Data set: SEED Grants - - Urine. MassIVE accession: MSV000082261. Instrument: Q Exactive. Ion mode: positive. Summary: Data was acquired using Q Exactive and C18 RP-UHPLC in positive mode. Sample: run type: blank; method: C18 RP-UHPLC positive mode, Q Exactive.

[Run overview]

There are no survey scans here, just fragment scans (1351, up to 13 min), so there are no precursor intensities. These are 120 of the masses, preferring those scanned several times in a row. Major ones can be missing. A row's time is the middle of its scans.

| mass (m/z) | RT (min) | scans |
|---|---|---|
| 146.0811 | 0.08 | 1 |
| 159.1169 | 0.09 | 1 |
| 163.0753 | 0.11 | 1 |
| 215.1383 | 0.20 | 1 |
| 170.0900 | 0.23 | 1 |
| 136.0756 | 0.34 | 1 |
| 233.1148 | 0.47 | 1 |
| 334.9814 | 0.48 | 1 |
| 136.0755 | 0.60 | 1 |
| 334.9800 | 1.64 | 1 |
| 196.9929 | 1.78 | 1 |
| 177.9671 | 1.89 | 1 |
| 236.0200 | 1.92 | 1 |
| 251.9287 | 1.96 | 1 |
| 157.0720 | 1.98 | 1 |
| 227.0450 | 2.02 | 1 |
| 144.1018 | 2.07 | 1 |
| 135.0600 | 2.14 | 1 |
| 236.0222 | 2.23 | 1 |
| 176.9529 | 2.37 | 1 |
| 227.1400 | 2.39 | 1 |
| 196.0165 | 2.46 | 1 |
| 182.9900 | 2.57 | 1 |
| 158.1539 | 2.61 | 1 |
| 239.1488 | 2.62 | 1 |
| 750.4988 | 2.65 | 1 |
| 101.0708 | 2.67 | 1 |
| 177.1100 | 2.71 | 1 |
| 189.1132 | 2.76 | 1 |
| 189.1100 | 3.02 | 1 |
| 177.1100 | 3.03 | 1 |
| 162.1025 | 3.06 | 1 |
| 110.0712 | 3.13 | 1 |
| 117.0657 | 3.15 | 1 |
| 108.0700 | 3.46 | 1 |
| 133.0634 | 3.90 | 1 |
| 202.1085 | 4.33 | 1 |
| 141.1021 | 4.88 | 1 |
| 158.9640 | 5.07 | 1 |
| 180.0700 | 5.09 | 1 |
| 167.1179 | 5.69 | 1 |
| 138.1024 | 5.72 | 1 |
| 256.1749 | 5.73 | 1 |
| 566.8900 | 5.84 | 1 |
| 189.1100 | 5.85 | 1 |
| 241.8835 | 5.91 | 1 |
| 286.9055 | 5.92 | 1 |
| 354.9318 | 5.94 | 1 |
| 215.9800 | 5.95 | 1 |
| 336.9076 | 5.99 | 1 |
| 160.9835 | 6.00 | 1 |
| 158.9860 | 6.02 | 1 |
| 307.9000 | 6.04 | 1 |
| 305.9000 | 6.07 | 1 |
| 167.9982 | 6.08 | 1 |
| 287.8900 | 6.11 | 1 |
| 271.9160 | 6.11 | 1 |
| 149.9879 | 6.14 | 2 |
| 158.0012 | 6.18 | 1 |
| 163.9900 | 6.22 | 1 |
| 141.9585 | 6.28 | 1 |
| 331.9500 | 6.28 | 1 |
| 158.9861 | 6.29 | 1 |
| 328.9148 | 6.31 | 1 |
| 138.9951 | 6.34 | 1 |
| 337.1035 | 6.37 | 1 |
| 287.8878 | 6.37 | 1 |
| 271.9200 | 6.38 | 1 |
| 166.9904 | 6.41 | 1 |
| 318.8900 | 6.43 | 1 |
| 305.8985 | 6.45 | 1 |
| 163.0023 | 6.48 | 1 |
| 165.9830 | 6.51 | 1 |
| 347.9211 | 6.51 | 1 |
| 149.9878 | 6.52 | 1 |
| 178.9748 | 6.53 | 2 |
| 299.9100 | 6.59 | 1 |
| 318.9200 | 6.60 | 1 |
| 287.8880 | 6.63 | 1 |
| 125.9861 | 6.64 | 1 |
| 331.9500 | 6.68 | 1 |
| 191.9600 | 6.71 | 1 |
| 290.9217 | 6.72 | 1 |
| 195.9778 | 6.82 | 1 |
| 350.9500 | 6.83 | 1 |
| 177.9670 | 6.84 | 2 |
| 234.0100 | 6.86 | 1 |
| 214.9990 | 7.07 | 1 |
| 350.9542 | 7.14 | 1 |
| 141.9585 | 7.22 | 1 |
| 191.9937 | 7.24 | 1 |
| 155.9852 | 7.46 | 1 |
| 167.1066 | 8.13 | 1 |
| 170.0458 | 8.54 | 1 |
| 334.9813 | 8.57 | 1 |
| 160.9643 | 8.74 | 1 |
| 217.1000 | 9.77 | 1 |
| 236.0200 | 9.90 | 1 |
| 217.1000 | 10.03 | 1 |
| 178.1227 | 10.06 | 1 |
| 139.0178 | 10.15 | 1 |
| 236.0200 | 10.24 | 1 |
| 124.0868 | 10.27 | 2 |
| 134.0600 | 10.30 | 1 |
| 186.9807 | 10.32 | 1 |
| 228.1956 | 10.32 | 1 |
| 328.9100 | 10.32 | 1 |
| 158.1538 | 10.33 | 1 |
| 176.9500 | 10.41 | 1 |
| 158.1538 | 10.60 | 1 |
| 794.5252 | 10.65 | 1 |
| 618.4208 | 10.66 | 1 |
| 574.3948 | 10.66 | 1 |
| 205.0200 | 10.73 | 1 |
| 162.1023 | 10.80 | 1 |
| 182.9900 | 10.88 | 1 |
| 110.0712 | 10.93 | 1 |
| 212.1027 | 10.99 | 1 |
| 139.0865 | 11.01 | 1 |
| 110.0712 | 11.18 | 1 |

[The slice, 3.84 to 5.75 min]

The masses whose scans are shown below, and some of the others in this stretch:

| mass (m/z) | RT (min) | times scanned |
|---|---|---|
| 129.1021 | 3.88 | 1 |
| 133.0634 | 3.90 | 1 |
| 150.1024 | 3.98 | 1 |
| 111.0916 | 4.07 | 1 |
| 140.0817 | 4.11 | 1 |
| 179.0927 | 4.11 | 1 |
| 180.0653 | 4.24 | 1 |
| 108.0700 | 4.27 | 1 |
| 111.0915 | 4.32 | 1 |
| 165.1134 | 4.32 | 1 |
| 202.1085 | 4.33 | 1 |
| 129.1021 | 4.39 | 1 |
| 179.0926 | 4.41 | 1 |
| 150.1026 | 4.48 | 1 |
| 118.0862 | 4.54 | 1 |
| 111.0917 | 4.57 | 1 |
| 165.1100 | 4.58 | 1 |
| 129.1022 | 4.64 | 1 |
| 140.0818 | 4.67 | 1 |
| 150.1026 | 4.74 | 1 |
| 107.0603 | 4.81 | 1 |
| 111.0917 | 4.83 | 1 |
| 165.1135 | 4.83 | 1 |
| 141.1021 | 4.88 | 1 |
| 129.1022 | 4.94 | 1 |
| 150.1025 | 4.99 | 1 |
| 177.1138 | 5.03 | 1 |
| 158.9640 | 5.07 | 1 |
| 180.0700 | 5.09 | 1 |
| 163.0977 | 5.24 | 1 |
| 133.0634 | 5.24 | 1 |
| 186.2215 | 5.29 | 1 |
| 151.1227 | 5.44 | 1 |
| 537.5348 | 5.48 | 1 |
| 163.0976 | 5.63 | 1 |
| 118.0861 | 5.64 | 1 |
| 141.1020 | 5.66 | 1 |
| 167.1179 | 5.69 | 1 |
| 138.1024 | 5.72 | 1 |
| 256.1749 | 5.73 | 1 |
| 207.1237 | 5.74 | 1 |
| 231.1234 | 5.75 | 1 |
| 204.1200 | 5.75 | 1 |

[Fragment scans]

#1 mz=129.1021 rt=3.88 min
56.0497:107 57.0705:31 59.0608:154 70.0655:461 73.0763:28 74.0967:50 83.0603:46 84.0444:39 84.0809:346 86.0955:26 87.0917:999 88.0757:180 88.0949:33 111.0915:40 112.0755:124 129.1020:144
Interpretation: Ion C6H13N2O+, likely [M+H]+ of C6H12N2O; structure open. Estimated probability 0.90.

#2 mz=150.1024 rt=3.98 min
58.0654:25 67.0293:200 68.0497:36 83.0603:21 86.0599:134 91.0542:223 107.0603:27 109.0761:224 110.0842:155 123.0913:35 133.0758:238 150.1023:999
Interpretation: Ion formula C8H12N3+; adduct and structure open. Estimated probability 0.99.

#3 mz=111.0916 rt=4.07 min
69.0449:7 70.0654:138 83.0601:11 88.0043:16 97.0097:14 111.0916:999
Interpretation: Ion formula C6H11N2+; adduct and structure open. Estimated probability 1.00.

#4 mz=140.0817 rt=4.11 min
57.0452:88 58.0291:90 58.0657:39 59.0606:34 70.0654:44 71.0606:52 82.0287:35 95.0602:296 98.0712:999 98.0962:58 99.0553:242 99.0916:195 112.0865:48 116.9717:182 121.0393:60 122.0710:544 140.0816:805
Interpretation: Ion C6H10N3O+, likely [M+H]+ of C6H9N3O; structure open. Estimated probability 0.98. Class: Organonitrogen compounds.

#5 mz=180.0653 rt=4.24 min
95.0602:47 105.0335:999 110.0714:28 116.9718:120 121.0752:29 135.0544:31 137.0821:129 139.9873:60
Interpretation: Ion formula C9H10NO3+; adduct and structure open. Estimated probability 1.00. Class: Benzene and substituted derivatives.

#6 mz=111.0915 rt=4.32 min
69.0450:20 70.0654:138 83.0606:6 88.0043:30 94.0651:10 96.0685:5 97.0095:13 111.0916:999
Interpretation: Ion formula C6H11N2+; adduct and structure open. Estimated probability 1.00.

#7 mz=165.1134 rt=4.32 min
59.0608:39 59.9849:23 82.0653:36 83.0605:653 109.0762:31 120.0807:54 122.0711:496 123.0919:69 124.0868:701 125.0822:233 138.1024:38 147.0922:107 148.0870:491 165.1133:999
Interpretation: Ion formula C8H13N4+; adduct and structure open. Estimated probability 1.00.

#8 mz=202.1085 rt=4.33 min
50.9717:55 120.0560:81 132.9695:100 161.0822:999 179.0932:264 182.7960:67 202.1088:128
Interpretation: Ion formula C10H12N5+; adduct and structure open. This scan alone may not settle the call. Estimated probability 0.97.

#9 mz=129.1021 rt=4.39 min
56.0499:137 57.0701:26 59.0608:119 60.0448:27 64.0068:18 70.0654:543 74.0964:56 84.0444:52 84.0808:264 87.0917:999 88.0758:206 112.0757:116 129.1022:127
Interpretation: Ion formula C6H13N2O+; adduct and structure open. Estimated probability 1.00.

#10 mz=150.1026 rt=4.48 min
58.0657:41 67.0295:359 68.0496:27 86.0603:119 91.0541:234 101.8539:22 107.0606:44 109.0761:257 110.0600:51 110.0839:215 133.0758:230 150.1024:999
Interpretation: Ion formula C8H12N3+; adduct and structure open. Estimated probability 0.99.

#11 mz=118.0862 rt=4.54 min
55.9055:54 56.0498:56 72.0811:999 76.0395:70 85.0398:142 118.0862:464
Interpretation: Ion formula C5H12NO2+; adduct and structure open. Estimated probability 1.00. Class: Carboxylic acids and derivatives.

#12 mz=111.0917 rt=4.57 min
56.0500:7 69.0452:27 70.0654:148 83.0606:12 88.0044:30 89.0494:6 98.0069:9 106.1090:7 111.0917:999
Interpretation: Ion formula C6H11N2+; adduct and structure open. Estimated probability 1.00.

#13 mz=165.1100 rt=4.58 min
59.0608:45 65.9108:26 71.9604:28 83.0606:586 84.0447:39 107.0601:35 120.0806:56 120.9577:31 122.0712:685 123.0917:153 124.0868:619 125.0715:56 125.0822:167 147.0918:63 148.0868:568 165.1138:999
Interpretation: Possibly a dimer of the ion at 83.0606. Low-mass fragments fit 83.0606 C4H7N2+, 59.0608 C2H7N2+. No confident formula. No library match.

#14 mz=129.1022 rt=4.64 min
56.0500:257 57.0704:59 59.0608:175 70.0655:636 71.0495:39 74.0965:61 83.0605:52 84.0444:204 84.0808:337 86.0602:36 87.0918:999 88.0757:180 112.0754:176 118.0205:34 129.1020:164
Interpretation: Ion formula C6H13N2O+; adduct and structure open. Estimated probability 1.00.

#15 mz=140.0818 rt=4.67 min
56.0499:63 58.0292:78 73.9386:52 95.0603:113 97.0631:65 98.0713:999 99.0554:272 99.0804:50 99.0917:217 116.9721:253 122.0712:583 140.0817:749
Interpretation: Ion C6H10N3O+, likely [M+H]+ of C6H9N3O; structure open. Estimated probability 0.97. Class: Organonitrogen compounds.

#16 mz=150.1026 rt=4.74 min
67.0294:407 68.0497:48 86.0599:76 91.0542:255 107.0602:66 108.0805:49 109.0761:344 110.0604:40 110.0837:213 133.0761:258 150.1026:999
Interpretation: Ion formula C8H12N3+; adduct and structure open. Estimated probability 0.99.

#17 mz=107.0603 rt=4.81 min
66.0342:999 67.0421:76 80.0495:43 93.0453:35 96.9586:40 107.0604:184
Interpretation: Ion formula C6H7N2+; adduct and structure open. Estimated probability 1.00.

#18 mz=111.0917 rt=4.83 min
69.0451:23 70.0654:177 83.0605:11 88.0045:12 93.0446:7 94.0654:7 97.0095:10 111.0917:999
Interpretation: Ion formula C6H11N2+; adduct and structure open. Estimated probability 1.00.

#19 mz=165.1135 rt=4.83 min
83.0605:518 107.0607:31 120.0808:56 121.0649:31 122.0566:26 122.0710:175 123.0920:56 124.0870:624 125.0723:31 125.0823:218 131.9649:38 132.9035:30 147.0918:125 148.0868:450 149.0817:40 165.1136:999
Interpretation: Ion formula C8H13N4+; adduct and structure open. Estimated probability 1.00.

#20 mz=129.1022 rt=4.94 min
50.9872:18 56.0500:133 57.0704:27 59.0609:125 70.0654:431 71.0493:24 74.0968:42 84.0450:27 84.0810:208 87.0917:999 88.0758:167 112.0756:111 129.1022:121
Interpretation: Ion formula C6H13N2O+; adduct and structure open. Estimated probability 1.00.

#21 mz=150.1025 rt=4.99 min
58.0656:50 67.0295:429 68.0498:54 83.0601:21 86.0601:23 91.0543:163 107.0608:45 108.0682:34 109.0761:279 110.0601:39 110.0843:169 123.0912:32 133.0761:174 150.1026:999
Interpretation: Ion formula C8H12N3+; adduct and structure open. Estimated probability 1.00.

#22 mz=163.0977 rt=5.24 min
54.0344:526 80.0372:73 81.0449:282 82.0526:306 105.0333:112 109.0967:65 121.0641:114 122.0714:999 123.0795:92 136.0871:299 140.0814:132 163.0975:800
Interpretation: Ion formula C8H11N4+; adduct and structure open. Estimated probability 1.00.

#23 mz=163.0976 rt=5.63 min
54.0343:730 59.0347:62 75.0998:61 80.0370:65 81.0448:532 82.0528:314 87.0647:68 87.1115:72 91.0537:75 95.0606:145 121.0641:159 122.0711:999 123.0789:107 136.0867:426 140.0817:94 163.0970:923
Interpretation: Ion formula C8H11N4+; adduct and structure open. Estimated probability 1.00.

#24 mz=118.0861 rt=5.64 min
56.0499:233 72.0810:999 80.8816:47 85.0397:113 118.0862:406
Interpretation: Ion formula C5H12NO2+; adduct and structure open. Estimated probability 1.00. Class: Carboxylic acids and derivatives.

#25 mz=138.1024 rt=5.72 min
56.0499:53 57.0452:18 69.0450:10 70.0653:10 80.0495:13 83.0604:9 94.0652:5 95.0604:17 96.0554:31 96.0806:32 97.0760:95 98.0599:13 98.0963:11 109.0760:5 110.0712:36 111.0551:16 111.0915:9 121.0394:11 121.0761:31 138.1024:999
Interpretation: Ion formula C7H12N3+; adduct and structure open. Estimated probability 1.00.

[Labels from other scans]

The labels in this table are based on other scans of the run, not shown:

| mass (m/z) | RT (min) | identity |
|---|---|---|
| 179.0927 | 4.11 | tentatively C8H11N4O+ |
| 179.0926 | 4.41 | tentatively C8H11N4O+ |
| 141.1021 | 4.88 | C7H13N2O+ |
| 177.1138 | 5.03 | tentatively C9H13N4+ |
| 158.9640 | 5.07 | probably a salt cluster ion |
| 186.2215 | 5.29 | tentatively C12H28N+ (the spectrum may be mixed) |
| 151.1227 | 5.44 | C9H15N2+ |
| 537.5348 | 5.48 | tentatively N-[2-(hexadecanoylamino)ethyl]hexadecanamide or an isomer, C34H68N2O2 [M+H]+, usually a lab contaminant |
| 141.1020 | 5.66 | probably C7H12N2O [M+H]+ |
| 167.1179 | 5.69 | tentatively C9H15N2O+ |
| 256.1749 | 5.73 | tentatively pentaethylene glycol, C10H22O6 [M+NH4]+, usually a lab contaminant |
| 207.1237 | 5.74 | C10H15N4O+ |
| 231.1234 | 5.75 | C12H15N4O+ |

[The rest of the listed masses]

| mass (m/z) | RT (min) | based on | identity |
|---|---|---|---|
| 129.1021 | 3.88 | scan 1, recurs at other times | probably C6H12N2O [M+H]+ (perhaps background, or a peak's tail) |
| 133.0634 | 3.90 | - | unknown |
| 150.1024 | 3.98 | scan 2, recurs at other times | C8H12N3+ (perhaps background, or a peak's tail) |
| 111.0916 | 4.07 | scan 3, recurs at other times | C6H11N2+ (perhaps background, or a peak's tail) |
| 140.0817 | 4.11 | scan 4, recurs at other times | probably C6H9N3O [M+H]+ (perhaps background, or a peak's tail) |
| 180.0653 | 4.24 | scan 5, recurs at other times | C9H10NO3+ (perhaps background, or a peak's tail) |
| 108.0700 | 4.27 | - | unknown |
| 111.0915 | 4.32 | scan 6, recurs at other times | C6H11N2+ (perhaps background, or a peak's tail) |
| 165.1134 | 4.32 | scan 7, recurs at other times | C8H13N4+ (perhaps background, or a peak's tail) |
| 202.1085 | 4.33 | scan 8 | probably C10H12N5+ |
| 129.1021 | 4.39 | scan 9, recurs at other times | C6H13N2O+ (perhaps background, or a peak's tail) |
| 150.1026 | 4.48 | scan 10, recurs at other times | C8H12N3+ (perhaps background, or a peak's tail) |
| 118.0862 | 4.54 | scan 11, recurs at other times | C5H12NO2+ (perhaps background, or a peak's tail) |
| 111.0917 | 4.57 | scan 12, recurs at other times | C6H11N2+ (perhaps background, or a peak's tail) |
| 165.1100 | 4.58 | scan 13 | unknown |
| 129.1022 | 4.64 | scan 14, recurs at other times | C6H13N2O+ (perhaps background, or a peak's tail) |
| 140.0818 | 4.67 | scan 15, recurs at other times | probably C6H9N3O [M+H]+ (perhaps background, or a peak's tail) |
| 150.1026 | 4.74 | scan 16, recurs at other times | C8H12N3+ (perhaps background, or a peak's tail) |
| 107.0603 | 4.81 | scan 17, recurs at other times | C6H7N2+ (perhaps background, or a peak's tail) |
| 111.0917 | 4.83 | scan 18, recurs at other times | C6H11N2+ (perhaps background, or a peak's tail) |
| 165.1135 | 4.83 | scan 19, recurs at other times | C8H13N4+ (perhaps background, or a peak's tail) |
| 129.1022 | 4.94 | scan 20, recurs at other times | C6H13N2O+ (perhaps background, or a peak's tail) |
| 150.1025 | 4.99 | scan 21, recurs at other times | C8H12N3+ (perhaps background, or a peak's tail) |
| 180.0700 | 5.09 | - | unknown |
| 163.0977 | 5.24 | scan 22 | C8H11N4+ |
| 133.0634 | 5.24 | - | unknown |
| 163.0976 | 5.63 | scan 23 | C8H11N4+ |
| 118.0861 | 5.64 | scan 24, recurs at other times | C5H12NO2+ (perhaps background, or a peak's tail) |
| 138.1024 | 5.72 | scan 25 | C7H12N3+ |
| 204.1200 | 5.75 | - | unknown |